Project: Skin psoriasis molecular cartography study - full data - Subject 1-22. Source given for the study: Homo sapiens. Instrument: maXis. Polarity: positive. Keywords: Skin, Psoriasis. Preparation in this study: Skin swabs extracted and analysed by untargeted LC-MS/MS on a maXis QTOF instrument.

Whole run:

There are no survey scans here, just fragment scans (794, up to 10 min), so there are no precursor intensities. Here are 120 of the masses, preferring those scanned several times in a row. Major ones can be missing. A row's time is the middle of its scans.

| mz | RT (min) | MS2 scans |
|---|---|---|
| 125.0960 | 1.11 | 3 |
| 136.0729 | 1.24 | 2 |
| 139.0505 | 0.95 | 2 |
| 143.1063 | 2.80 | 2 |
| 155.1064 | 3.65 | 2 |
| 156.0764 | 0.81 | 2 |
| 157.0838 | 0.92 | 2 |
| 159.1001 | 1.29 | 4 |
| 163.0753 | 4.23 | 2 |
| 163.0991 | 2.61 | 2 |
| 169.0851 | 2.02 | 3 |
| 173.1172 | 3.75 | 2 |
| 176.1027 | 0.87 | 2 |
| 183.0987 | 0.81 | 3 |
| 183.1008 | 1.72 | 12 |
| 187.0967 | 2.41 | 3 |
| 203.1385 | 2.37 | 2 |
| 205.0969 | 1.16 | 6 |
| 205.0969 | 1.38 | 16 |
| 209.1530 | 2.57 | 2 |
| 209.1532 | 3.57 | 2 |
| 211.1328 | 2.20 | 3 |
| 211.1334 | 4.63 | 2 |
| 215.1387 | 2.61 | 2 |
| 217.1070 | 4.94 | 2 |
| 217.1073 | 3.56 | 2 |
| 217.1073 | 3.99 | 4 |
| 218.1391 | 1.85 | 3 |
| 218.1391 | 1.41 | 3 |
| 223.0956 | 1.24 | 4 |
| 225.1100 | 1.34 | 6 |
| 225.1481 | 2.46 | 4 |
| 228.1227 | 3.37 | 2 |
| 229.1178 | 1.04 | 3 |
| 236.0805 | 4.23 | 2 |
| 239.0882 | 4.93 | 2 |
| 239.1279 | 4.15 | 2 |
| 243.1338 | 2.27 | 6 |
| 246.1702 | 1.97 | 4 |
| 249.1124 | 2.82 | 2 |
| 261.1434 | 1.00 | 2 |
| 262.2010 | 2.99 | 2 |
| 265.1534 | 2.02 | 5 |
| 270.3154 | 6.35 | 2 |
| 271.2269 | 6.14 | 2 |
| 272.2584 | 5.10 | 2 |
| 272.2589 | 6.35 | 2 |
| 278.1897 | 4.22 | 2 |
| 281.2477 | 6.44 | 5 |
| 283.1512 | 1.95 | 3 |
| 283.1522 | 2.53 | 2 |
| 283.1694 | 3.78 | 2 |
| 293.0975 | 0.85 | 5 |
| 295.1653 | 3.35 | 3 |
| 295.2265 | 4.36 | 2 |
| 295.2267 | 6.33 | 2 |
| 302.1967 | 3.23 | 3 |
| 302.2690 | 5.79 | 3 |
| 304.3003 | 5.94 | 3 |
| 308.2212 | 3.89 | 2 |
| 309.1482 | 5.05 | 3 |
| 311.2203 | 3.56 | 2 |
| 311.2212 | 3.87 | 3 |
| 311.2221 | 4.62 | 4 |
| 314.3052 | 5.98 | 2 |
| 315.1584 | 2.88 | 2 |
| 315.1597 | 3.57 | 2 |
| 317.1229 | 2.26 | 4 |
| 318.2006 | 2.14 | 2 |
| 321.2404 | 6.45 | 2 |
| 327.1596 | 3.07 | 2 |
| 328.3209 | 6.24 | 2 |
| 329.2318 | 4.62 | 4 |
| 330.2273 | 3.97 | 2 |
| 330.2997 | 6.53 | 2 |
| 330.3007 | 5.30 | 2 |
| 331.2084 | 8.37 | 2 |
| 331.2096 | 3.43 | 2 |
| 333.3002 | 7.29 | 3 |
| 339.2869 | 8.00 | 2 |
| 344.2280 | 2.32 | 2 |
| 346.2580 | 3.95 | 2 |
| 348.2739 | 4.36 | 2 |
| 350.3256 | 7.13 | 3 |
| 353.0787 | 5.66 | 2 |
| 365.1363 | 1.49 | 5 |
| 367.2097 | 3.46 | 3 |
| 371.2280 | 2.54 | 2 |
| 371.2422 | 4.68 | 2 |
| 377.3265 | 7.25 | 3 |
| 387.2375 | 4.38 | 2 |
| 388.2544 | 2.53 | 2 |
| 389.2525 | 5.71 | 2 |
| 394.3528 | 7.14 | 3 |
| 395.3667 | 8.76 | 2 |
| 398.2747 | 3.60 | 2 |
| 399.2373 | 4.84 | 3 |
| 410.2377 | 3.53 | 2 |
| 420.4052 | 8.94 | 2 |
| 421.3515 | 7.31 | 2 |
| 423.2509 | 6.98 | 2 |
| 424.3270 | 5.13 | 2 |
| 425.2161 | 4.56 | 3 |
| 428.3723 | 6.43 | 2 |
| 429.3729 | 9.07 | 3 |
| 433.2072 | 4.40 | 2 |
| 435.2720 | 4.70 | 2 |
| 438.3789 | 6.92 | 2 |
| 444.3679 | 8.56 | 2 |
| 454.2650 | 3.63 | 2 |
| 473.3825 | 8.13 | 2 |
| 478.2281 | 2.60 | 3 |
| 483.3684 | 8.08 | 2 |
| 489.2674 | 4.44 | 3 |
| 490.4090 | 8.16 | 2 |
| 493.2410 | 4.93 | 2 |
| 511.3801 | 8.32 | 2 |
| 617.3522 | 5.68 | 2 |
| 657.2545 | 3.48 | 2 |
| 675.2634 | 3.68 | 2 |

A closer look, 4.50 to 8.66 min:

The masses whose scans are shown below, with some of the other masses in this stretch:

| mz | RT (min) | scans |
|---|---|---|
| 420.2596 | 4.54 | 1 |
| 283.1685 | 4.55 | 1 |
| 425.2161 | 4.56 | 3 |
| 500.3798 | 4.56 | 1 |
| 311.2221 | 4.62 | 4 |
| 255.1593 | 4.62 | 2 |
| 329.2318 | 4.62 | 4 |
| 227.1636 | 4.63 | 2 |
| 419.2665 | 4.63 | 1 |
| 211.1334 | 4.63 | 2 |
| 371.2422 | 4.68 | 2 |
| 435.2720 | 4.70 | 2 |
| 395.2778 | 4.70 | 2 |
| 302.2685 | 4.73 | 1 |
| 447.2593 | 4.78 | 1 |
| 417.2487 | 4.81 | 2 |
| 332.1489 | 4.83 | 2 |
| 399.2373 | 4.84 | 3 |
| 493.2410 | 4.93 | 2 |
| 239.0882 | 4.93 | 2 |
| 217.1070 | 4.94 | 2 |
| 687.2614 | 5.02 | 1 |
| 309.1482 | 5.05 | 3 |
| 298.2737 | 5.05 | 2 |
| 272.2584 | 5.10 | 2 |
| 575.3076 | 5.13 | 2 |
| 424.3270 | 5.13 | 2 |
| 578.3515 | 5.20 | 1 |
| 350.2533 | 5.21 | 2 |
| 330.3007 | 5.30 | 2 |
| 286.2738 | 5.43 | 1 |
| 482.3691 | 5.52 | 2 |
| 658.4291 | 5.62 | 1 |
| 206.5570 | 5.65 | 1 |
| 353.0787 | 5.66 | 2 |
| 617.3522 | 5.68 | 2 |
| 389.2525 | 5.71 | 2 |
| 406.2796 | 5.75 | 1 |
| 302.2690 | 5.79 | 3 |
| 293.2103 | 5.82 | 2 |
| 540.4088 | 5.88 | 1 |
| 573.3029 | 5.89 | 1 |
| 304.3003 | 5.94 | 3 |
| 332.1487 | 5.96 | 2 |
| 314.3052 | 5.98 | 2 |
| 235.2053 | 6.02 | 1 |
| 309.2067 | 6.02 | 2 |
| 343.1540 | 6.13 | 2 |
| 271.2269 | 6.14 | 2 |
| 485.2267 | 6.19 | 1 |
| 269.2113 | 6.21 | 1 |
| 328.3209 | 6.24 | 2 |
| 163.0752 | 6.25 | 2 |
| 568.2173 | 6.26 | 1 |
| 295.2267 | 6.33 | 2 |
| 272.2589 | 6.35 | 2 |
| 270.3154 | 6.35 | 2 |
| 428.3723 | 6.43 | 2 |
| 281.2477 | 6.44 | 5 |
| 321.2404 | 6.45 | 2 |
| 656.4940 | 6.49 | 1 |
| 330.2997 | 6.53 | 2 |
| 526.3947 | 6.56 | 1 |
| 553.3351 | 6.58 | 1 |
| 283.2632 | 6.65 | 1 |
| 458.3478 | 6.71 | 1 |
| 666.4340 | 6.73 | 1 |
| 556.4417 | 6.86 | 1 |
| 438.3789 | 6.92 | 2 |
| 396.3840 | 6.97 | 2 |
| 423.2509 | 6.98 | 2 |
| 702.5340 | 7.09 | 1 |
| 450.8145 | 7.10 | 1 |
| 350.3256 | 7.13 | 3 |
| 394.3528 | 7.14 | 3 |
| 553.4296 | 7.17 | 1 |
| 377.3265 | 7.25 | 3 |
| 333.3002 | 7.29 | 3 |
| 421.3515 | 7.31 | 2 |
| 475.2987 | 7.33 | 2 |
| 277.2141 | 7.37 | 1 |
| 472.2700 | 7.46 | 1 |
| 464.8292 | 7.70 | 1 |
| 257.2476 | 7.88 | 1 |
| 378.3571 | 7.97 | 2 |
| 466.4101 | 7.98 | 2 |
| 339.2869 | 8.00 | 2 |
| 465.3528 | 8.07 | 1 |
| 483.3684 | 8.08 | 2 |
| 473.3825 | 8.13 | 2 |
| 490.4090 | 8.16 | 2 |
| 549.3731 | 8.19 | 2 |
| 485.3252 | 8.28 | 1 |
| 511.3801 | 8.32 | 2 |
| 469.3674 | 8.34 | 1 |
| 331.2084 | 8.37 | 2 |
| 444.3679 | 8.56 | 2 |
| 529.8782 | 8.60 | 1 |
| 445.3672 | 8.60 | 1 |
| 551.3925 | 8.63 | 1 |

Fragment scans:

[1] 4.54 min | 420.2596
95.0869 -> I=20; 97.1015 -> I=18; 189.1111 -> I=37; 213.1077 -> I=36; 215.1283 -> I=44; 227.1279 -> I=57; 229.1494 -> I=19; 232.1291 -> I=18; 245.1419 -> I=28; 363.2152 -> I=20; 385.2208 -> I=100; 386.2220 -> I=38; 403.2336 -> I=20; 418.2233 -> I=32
Losses from the precursor: NH3 to 403.2336, H2O + NH3 to 385.2208. Ion formula probably C21H34N5O4+. Confidence 0.58.

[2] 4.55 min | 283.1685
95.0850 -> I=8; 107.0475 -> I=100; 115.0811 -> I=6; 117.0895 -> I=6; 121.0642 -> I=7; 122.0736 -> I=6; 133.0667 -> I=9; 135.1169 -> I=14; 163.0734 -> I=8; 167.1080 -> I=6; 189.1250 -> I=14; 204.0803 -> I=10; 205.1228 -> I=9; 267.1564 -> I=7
The ion is C19H23O2+. A better scan would help confirm this. Some main peaks are unassigned, so the spectrum may be mixed.

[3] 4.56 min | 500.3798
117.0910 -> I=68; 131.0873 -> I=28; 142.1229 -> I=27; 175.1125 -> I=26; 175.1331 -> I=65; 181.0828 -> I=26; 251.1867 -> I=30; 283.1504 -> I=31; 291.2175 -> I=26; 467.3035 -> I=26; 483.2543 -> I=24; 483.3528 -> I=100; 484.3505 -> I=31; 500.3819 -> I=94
Losses from the precursor: NH3 to 483.3528. The ion is C24H54NO9+. A better scan would help confirm this.

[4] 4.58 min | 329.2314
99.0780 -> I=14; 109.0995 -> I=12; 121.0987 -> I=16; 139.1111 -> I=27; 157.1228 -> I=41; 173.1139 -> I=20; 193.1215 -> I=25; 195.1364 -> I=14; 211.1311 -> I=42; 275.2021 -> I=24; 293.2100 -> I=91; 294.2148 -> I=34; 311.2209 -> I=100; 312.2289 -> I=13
C18H33O5+; most likely C18H32O5 as [M+H]+. No structure assigned. Confidence 0.83.

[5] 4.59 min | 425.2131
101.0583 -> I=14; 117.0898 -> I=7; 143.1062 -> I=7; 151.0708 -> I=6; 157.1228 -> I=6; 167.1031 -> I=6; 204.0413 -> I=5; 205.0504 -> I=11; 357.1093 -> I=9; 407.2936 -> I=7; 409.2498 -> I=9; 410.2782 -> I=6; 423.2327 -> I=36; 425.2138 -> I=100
Fragments with one fitting formula: 157.1228 C9H17O2+. Formula: undetermined. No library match.

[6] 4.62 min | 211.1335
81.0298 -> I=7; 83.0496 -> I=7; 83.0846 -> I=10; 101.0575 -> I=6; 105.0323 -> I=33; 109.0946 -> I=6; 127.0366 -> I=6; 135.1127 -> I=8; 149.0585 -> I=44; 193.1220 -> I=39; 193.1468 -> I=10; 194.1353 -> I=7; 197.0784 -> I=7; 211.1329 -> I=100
The ion is C12H19O3+. Confidence 0.90.

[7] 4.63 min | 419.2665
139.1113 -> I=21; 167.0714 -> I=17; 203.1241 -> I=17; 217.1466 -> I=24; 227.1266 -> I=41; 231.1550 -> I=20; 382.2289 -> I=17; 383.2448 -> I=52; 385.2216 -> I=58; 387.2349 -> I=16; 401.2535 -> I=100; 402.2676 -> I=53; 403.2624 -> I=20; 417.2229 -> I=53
Losses from the precursor: H2O to 401.2535, 2 H2O to 383.2448. Formula: undetermined. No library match.

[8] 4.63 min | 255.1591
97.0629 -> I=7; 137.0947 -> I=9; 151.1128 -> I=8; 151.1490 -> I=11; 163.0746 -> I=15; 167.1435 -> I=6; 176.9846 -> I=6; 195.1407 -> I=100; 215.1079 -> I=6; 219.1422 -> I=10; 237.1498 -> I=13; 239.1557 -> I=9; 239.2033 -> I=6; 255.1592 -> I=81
C14H23O4+; most likely C14H22O4 as [M+H]+. No structure assigned. Some main peaks are unassigned, so the spectrum may be mixed.

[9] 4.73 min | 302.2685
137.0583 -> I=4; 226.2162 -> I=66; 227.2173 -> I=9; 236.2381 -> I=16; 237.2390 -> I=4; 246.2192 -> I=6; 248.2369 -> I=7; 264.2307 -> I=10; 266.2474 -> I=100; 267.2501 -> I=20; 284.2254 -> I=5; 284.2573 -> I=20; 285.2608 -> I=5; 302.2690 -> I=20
C17H36NO3+; most likely C17H35NO3 as [M+H]+. No structure assigned. Confidence 0.94.
Possible structures for C17H35NO3 [M+H]+ (probability):
2-(hydroxymethyl)-6-undecylpiperidine-3,4-diol, CCCCCCCCCCCC1CC(O)C(O)C(CO)N1 7%
2-dodecyl-5-(hydroxymethyl)pyrrolidine-3,4-diol, CCCCCCCCCCCCC1NC(CO)C(O)C1O 6%
other 87%

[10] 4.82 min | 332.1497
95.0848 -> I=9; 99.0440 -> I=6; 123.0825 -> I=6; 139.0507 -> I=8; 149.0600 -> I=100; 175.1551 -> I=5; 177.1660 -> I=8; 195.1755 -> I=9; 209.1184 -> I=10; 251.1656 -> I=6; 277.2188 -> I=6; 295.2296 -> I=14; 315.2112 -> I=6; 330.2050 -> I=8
The ion is C18H22NO5+. Confidence 0.95.

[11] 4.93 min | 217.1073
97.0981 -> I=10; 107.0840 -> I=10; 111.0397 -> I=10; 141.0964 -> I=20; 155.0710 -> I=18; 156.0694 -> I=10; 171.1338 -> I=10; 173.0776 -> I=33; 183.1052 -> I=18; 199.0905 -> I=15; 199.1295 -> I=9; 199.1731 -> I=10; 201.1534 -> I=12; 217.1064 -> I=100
Ion formula probably C10H17O5+. May be an in-source fragment. Some main peaks are unassigned, so the spectrum may be mixed.

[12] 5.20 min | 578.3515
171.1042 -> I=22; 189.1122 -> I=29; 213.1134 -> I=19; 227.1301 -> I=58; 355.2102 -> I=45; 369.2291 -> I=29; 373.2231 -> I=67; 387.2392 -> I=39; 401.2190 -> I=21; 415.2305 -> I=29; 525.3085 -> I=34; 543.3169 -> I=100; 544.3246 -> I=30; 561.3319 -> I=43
The ion is C28H52NO11+. Confidence 0.93.

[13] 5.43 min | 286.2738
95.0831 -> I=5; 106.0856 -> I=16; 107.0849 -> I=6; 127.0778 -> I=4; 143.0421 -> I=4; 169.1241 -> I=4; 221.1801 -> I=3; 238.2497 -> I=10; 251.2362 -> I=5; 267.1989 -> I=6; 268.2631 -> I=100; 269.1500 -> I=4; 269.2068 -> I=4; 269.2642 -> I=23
C17H36NO2+; most likely C17H35NO2 as [M+H]+. No structure assigned. Confidence 0.93.

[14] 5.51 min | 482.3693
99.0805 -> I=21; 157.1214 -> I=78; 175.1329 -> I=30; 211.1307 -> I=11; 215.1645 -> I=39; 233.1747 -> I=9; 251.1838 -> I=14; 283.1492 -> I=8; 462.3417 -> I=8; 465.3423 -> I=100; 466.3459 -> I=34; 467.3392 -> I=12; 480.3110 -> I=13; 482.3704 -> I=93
C24H52NO8+; most likely C24H48O8 as [M+NH4]+. No structure assigned. Confidence 0.93.
Possible structures for C24H48O8 [M+NH4]+ (probability):
CCC(C)(C)C(=O)OCCCOCCCOCCCOCCCOCCCOCCCO 10%
C=CCOCC(C)OCC(C)OCC(C)OCC(C)OCC(C)OCC(C)OCC(C)O (in silico) 9%
other 81%

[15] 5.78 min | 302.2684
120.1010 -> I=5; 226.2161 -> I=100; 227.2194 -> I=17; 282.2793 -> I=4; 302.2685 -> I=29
C17H36NO3+; most likely C17H35NO3 as [M+H]+. No structure assigned. Confidence 0.99. Class: Fatty Acyls.

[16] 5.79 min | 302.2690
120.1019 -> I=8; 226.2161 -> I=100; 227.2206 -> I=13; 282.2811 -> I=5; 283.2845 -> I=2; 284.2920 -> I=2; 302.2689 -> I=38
C17H36NO3+; most likely C17H35NO3 as [M+H]+. No structure assigned. Confidence 0.99. Class: Fatty Acyls.

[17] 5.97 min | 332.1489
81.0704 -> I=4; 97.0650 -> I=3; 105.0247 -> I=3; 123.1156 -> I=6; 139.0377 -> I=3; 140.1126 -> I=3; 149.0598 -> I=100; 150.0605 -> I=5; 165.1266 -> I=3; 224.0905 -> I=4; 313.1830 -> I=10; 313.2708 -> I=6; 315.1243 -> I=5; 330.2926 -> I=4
The ion is C18H22NO5+. Confidence 0.98.

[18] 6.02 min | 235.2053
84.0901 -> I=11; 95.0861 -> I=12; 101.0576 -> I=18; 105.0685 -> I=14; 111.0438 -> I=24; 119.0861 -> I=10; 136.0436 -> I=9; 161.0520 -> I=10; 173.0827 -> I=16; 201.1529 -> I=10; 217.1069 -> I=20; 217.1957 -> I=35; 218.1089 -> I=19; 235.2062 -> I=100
Losses from the precursor: H2O to 217.1957. Ion formula probably C16H27O+.

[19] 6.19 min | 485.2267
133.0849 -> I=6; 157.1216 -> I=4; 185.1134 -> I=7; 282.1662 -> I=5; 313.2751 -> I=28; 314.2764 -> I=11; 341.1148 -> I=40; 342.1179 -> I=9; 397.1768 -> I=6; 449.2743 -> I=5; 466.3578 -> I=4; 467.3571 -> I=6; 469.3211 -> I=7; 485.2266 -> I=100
Formula: undetermined. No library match.

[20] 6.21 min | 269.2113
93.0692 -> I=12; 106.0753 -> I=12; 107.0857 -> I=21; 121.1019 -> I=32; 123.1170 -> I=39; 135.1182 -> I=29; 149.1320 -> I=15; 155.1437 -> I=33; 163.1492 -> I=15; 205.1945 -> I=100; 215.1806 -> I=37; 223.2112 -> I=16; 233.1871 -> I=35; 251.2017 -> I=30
The ion is C16H29O3+. Confidence 0.99.

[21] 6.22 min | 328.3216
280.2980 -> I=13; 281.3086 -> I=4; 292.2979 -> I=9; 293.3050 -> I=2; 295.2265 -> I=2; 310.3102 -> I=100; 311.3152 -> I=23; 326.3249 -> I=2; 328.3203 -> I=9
C20H42NO2+; most likely C20H41NO2 as [M+H]+. No structure assigned. Confidence 0.82.
Possible structures for C20H41NO2 [M+H]+ (probability):
N,N-Dimethylsphingosine, CCCCCCCCCCCCCC=CC(O)C(CO)N(C)C 14%
2-(methylamino)nonadec-4-ene-1,3-diol, CCCCCCCCCCCCCCC=CC(O)C(CO)NC 6%
other 80%

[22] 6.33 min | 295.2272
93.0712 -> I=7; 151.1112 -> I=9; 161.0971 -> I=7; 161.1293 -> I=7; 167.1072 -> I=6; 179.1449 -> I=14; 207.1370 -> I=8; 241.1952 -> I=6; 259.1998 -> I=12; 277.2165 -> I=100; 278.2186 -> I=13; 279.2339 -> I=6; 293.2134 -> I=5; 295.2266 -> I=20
C18H31O3+; most likely C18H30O3 as [M+H]+. No structure assigned. Confidence 0.96. Class: Fatty Acyls.

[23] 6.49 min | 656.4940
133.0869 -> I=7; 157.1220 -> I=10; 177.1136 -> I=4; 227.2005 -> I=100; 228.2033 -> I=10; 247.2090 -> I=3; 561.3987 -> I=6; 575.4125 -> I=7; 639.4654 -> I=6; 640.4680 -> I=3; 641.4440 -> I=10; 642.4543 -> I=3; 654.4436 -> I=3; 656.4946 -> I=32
[M+NH4]+ of C33H66O11; a weak lead is CCCCCCCCCCCC(=O)OCCOCCOCCOCCOCCOCCOCCOCCOCCOC(C)C or something close to it. Confidence 0.50.

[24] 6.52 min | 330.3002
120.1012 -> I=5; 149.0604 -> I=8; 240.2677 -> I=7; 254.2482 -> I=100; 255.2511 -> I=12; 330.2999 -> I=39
C19H40NO3+; most likely C19H39NO3 as [M+H]+. No structure assigned. Confidence 0.99. Class: Fatty Acyls.

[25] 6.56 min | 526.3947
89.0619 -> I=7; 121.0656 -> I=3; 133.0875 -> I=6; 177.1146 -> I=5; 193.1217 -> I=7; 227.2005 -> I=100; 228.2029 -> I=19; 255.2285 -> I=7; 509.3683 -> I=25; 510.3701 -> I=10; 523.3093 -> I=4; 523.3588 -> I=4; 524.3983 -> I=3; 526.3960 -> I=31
Losses from the precursor: NH3 to 509.3683. [M+NH4]+ of C26H52O9; a weak lead is CCCCCCCCCCCC(=O)OCCOCCOCCOCCOCCOCCOCCO or something close to it. Confidence 0.69. Class: Fatty Acyls.

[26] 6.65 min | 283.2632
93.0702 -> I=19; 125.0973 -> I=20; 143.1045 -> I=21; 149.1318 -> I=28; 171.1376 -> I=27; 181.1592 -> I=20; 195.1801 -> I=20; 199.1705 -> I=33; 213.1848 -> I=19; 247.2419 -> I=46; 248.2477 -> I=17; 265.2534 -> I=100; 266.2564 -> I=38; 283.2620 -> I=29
Lipid FA 18:1 (C18H34O2, [M+H]+); chains and positions are not fixed. Confidence 0.93.

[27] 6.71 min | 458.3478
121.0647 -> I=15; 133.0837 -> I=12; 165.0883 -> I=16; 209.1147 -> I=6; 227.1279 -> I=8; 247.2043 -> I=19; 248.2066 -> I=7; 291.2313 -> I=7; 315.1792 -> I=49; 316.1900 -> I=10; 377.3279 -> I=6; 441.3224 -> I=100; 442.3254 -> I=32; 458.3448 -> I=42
C25H48NO6+; most likely C25H44O6 as [M+NH4]+. No structure assigned. Confidence 0.94. Class: Benzene and substituted derivatives.
Possible structures for C25H44O6 [M+NH4]+ (probability):
CCCCCCC(C)(C)c1ccc(OCCOCCOCCOCCOCCO)cc1 50%
CCCCCCCCCc1ccc(OCCOCCOCCOCCOCCO)cc1 6%
CCC(C)CCC(CC)c1ccc(OCCOCCOCCOCCOCCO)cc1 4%
CCCCCC(C)(CC)c1ccc(OCCOCCOCCOCCOCCO)cc1 4%
other 36%

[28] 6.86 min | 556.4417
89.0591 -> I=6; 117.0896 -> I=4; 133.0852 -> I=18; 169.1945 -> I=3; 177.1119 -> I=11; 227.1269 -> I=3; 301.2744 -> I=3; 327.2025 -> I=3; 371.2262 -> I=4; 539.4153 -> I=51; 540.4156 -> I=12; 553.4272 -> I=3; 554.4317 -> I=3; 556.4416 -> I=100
C28H62NO9+; most likely C28H58O9 as [M+NH4]+. No structure assigned. Confidence 0.96. Class: Organooxygen compounds.
Possible structures for C28H58O9 [M+NH4]+ (probability):
Octaethylene glycol monododecyl ether, CCCCCCCCCCCCOCCOCCOCCOCCOCCOCCOCCOCCO 46%
other 54%

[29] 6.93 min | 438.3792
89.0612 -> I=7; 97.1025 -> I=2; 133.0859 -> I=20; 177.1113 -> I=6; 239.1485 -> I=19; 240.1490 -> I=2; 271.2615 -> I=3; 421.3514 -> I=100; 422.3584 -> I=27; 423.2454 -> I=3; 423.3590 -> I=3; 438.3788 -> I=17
C23H52NO6+; most likely C23H48O6 as [M+NH4]+. No structure assigned. Confidence 0.96. Class: Organooxygen compounds.
Possible structures for C23H48O6 [M+NH4]+ (probability):
2-[2-[2-[2-(2-tridecoxyethoxy)ethoxy]ethoxy]ethoxy]ethanol, CCCCCCCCCCCCCOCCOCCOCCOCCOCCO 37%
CCCCCCCCCCC(C)COCCOCCOCCOCCOCCO (in silico) 3%
other 60%

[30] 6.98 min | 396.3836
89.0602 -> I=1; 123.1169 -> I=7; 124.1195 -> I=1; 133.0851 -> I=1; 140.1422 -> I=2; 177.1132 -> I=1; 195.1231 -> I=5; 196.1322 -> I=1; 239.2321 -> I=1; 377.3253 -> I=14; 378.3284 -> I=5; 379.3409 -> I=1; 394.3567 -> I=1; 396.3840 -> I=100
Ion formula probably C25H50NO2+.

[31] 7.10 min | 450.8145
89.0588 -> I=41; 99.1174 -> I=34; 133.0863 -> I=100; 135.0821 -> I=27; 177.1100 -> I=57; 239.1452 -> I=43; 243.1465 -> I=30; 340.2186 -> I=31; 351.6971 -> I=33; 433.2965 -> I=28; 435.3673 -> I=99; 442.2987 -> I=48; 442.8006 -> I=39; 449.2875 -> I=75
Fragments with one fitting formula: 133.0863 C6H13O3+, 99.1174 C7H15+, 89.0588 C4H9O2+. Formula: undetermined. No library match.

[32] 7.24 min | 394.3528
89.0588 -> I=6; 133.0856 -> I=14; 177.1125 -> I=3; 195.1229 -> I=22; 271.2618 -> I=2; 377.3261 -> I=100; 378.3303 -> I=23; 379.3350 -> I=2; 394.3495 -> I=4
C21H48NO5+; most likely C21H44O5 as [M+NH4]+. No structure assigned. Confidence 0.91. Class: Organooxygen compounds.
Possible structures for C21H44O5 [M+NH4]+ (probability):
2-[2-[2-(2-tridecoxyethoxy)ethoxy]ethoxy]ethanol, CCCCCCCCCCCCCOCCOCCOCCOCCO 26%
2-[2-[2-[2-(11-methyldodecoxy)ethoxy]ethoxy]ethoxy]ethanol, CC(C)CCCCCCCCCCOCCOCCOCCOCCO 3%
other 71%

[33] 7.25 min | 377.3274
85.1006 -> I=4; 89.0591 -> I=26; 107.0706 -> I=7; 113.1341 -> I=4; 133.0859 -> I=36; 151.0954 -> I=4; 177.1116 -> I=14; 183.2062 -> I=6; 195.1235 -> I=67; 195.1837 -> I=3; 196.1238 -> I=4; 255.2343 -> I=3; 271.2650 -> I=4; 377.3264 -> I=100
C21H45O5+; most likely C21H44O5 as [M+H]+. No structure assigned. Confidence 0.95. Class: Organooxygen compounds.
Possible structures for C21H44O5 [M+H]+ (probability):
2-[2-[2-(2-tridecoxyethoxy)ethoxy]ethoxy]ethanol, CCCCCCCCCCCCCOCCOCCOCCOCCO 43%
2-[2-[2-[2-(11-methyldodecoxy)ethoxy]ethoxy]ethoxy]ethanol, CC(C)CCCCCCCCCCOCCOCCOCCOCCO 5%
other 52%

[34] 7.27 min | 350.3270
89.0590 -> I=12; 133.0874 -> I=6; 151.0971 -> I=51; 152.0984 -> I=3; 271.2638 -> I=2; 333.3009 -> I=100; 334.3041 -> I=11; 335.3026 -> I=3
C19H44NO4+; most likely C19H40O4 as [M+NH4]+. No structure assigned. Confidence 0.99. Class: Organooxygen compounds.
Possible structures for C19H40O4 [M+NH4]+ (probability):
2-[2-(2-tridecoxyethoxy)ethoxy]ethanol, CCCCCCCCCCCCCOCCOCCOCCO 50%
2-[2-[2-(11-methyldodecoxy)ethoxy]ethoxy]ethanol, CC(C)CCCCCCCCCCOCCOCCOCCO 8%
other 42%

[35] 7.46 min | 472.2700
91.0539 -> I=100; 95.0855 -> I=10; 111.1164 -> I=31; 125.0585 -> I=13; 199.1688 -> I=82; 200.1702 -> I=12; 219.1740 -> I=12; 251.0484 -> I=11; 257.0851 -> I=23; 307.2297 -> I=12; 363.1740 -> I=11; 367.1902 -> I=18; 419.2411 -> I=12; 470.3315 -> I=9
[M+NH4]+ of C27H34O6; a weak lead is CC(C)C(=O)OCC(C)(C)C(OC(=O)c1ccccc1C(=O)OCc1ccccc1)C(C)C or something close to it. Confidence 0.51. Class: Benzene and substituted derivatives.
Possible structures for C27H34O6 [M+NH4]+ (probability):
CC(C)C(=O)OCC(C)(C)C(OC(=O)c1ccccc1C(=O)OCc1ccccc1)C(C)C 31%
CC(C)C(=O)OCC(C)(C)C(OC(=O)c1ccc(C(=O)OCc2ccccc2)cc1)C(C)C 6%
other 63%

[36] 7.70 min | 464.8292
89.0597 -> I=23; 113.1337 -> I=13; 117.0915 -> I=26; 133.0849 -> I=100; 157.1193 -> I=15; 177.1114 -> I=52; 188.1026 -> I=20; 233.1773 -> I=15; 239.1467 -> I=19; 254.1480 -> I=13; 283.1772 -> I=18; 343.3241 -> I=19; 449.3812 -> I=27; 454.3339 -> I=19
Fragments with one fitting formula: 117.0915 C6H13O2+, 89.0597 C4H9O2+. Formula: undetermined. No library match.

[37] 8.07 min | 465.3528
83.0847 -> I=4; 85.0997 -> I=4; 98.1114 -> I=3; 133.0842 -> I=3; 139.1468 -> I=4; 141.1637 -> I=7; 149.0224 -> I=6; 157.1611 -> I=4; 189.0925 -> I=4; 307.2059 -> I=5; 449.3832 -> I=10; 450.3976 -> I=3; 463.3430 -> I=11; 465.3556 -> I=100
Fragments with one fitting formula: 141.1637 C10H21+, 139.1468 C10H19+, 85.0997 C6H13+, 83.0847 C6H11+. Formula: undetermined. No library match.

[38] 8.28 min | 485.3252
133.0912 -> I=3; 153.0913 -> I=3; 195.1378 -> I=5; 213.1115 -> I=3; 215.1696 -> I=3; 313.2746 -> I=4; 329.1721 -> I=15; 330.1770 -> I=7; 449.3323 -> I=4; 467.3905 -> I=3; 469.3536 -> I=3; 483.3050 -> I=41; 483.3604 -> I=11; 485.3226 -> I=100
Ion formula probably C30H45O5+.

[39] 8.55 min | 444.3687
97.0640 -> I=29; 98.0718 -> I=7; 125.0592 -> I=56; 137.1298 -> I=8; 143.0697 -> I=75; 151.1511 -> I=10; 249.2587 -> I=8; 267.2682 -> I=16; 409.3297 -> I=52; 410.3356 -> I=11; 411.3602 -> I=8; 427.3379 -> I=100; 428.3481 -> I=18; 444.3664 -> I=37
C25H50NO5+; most likely C25H46O5 as [M+NH4]+. No structure assigned. Confidence 0.96. Class: Fatty Acyls.

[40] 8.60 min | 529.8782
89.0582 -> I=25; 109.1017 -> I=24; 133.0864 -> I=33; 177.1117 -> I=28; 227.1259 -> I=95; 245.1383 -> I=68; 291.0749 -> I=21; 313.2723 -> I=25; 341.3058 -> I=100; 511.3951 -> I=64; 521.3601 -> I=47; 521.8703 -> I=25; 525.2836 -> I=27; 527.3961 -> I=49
Fragments with one fitting formula: 109.1017 C8H13+. Formula: undetermined. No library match.

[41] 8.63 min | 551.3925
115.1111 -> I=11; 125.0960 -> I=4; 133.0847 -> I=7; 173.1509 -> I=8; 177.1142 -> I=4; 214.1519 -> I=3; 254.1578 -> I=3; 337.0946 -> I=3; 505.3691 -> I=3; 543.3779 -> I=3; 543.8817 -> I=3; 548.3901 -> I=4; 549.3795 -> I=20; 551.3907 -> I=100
Ion formula probably C32H55O7+. A better scan would help confirm this.

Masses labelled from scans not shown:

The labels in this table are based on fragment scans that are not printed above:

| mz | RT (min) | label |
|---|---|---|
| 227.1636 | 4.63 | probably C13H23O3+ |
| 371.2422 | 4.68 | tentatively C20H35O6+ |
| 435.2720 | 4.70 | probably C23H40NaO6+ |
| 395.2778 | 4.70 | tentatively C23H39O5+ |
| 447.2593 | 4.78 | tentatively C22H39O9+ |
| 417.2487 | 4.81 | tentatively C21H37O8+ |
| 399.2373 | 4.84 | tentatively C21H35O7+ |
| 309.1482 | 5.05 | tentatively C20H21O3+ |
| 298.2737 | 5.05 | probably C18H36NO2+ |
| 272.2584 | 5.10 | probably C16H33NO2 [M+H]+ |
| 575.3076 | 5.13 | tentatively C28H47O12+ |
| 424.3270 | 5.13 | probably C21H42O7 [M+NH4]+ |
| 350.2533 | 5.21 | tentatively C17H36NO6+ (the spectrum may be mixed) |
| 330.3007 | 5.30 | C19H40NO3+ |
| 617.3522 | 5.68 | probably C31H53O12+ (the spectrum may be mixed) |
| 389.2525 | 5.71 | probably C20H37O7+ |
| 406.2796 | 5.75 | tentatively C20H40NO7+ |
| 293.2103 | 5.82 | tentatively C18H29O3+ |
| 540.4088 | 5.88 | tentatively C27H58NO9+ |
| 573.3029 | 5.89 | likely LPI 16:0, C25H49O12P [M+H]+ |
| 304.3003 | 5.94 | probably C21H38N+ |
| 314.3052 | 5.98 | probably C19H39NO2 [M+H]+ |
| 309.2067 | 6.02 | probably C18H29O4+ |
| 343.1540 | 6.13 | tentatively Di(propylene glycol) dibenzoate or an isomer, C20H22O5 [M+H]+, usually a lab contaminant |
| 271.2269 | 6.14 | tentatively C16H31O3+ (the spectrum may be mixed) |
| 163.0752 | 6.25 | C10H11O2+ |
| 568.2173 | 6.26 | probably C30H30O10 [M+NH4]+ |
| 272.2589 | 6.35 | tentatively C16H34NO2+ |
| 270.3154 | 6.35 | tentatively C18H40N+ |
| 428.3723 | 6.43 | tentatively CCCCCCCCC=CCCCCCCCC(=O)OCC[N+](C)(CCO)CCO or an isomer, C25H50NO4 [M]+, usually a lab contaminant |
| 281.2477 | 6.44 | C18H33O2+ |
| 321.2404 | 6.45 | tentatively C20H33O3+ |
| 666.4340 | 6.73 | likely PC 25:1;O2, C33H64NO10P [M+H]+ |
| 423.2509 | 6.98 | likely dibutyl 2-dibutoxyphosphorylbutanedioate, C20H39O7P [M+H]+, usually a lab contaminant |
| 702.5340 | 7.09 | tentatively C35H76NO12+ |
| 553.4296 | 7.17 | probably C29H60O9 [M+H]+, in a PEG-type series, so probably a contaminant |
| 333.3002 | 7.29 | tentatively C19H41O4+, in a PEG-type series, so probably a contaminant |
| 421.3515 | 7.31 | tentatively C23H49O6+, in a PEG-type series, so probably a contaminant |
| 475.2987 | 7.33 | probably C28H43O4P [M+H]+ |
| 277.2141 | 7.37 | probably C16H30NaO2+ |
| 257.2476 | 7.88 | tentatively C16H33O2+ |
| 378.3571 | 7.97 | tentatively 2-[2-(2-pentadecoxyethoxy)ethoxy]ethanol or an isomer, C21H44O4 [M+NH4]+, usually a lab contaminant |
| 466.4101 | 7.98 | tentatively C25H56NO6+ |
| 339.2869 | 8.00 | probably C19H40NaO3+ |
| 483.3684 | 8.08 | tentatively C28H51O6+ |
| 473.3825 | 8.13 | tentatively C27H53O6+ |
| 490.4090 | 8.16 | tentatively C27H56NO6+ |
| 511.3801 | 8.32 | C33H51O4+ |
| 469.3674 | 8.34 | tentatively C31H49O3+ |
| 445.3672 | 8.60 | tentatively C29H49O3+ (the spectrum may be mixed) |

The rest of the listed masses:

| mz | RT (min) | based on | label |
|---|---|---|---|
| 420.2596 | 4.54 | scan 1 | tentatively C21H34N5O4+ |
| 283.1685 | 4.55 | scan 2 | probably C19H23O2+ (the spectrum may be mixed) |
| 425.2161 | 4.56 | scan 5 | unlabelled |
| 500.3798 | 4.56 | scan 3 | probably C24H54NO9+ |
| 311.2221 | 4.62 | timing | probably [M+H-H2O]+ of the molecule that gives 329.2318 (C18H32O5) |
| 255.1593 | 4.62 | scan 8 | probably C14H22O4 [M+H]+ (the spectrum may be mixed) |
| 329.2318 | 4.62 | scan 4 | probably C18H32O5 [M+H]+ |
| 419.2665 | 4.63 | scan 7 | unlabelled |
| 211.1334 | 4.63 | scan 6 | C12H19O3+ |
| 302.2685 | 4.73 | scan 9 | probably C17H35NO3 [M+H]+ |
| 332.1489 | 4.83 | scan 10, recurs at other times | C18H22NO5+ (perhaps background, or a peak's tail) |
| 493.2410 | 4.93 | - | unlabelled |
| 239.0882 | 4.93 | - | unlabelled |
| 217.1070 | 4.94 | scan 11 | tentatively C10H17O5+ (the spectrum may be mixed) |
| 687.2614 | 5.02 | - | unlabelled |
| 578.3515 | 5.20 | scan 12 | C28H52NO11+ |
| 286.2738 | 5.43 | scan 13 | probably C17H35NO2 [M+H]+ |
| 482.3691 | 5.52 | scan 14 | probably C24H48O8 [M+NH4]+ |
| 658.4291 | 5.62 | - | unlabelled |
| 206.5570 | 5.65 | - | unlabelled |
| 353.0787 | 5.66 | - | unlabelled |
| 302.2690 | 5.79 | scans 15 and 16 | probably C17H35NO3 [M+H]+ |
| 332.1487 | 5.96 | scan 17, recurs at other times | C18H22NO5+ (perhaps background, or a peak's tail) |
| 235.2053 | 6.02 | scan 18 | tentatively C16H27O+ |
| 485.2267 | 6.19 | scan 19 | unlabelled |
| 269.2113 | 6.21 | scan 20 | C16H29O3+ |
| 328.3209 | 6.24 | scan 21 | probably C20H41NO2 [M+H]+ |
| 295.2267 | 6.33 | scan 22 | probably C18H30O3 [M+H]+ |
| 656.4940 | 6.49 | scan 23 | tentatively CCCCCCCCCCCC(=O)OCCOCCOCCOCCOCCOCCOCCOCCOCCOC(C)C or an isomer, C33H66O11 [M+NH4]+, usually a lab contaminant |
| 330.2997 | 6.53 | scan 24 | probably C19H39NO3 [M+H]+ |
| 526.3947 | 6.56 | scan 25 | tentatively CCCCCCCCCCCC(=O)OCCOCCOCCOCCOCCOCCOCCO or an isomer, C26H52O9 [M+NH4]+, usually a lab contaminant |
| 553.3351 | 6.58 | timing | probably [M+2Na-H]+ of the molecule that gives 526.3947 (tentatively CCCCCCCCCCCC(=O)OCCOCCOCCOCCOCCOCCOCCO or an isomer), usually a lab contaminant |
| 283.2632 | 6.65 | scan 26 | FA 18:1, C18H34O2 [M+H]+ |
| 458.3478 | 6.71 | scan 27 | probably C25H44O6 [M+NH4]+ |
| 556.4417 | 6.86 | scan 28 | probably C28H58O9 [M+NH4]+ |
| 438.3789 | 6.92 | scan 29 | probably C23H48O6 [M+NH4]+ |
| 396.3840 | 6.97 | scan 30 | tentatively C25H50NO2+ |
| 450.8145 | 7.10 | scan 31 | unlabelled |
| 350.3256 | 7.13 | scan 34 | probably C19H40O4 [M+NH4]+ |
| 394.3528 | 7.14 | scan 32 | probably C21H44O5 [M+NH4]+ |
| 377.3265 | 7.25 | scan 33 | probably C21H44O5 [M+H]+, in a PEG-type series, so probably a contaminant |
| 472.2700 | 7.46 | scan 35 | tentatively CC(C)C(=O)OCC(C)(C)C(OC(=O)c1ccccc1C(=O)OCc1ccccc1)C(C)C or an isomer, C27H34O6 [M+NH4]+, usually a lab contaminant |
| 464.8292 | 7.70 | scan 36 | unlabelled |
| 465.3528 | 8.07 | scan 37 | unlabelled |
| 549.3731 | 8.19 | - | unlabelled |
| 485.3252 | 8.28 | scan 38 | tentatively C30H45O5+ |
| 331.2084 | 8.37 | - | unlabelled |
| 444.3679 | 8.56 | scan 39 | probably C25H46O5 [M+NH4]+ |
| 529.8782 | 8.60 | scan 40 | unlabelled |
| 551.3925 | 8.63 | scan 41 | tentatively C32H55O7+ |

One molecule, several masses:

- At 4.62 min, 2 masses probably come from one molecule, C18H32O5: 329.2318 [M+H]+ and 311.2221 [M+H-H2O]+.
- At 6.56 min, 2 masses probably come from one molecule, tentatively CCCCCCCCCCCC(=O)OCCOCCOCCOCCOCCOCCOCCO or an isomer (C26H52O9), usually a lab contaminant: 526.3947 [M+NH4]+ and 553.3351 [M+2Na-H]+.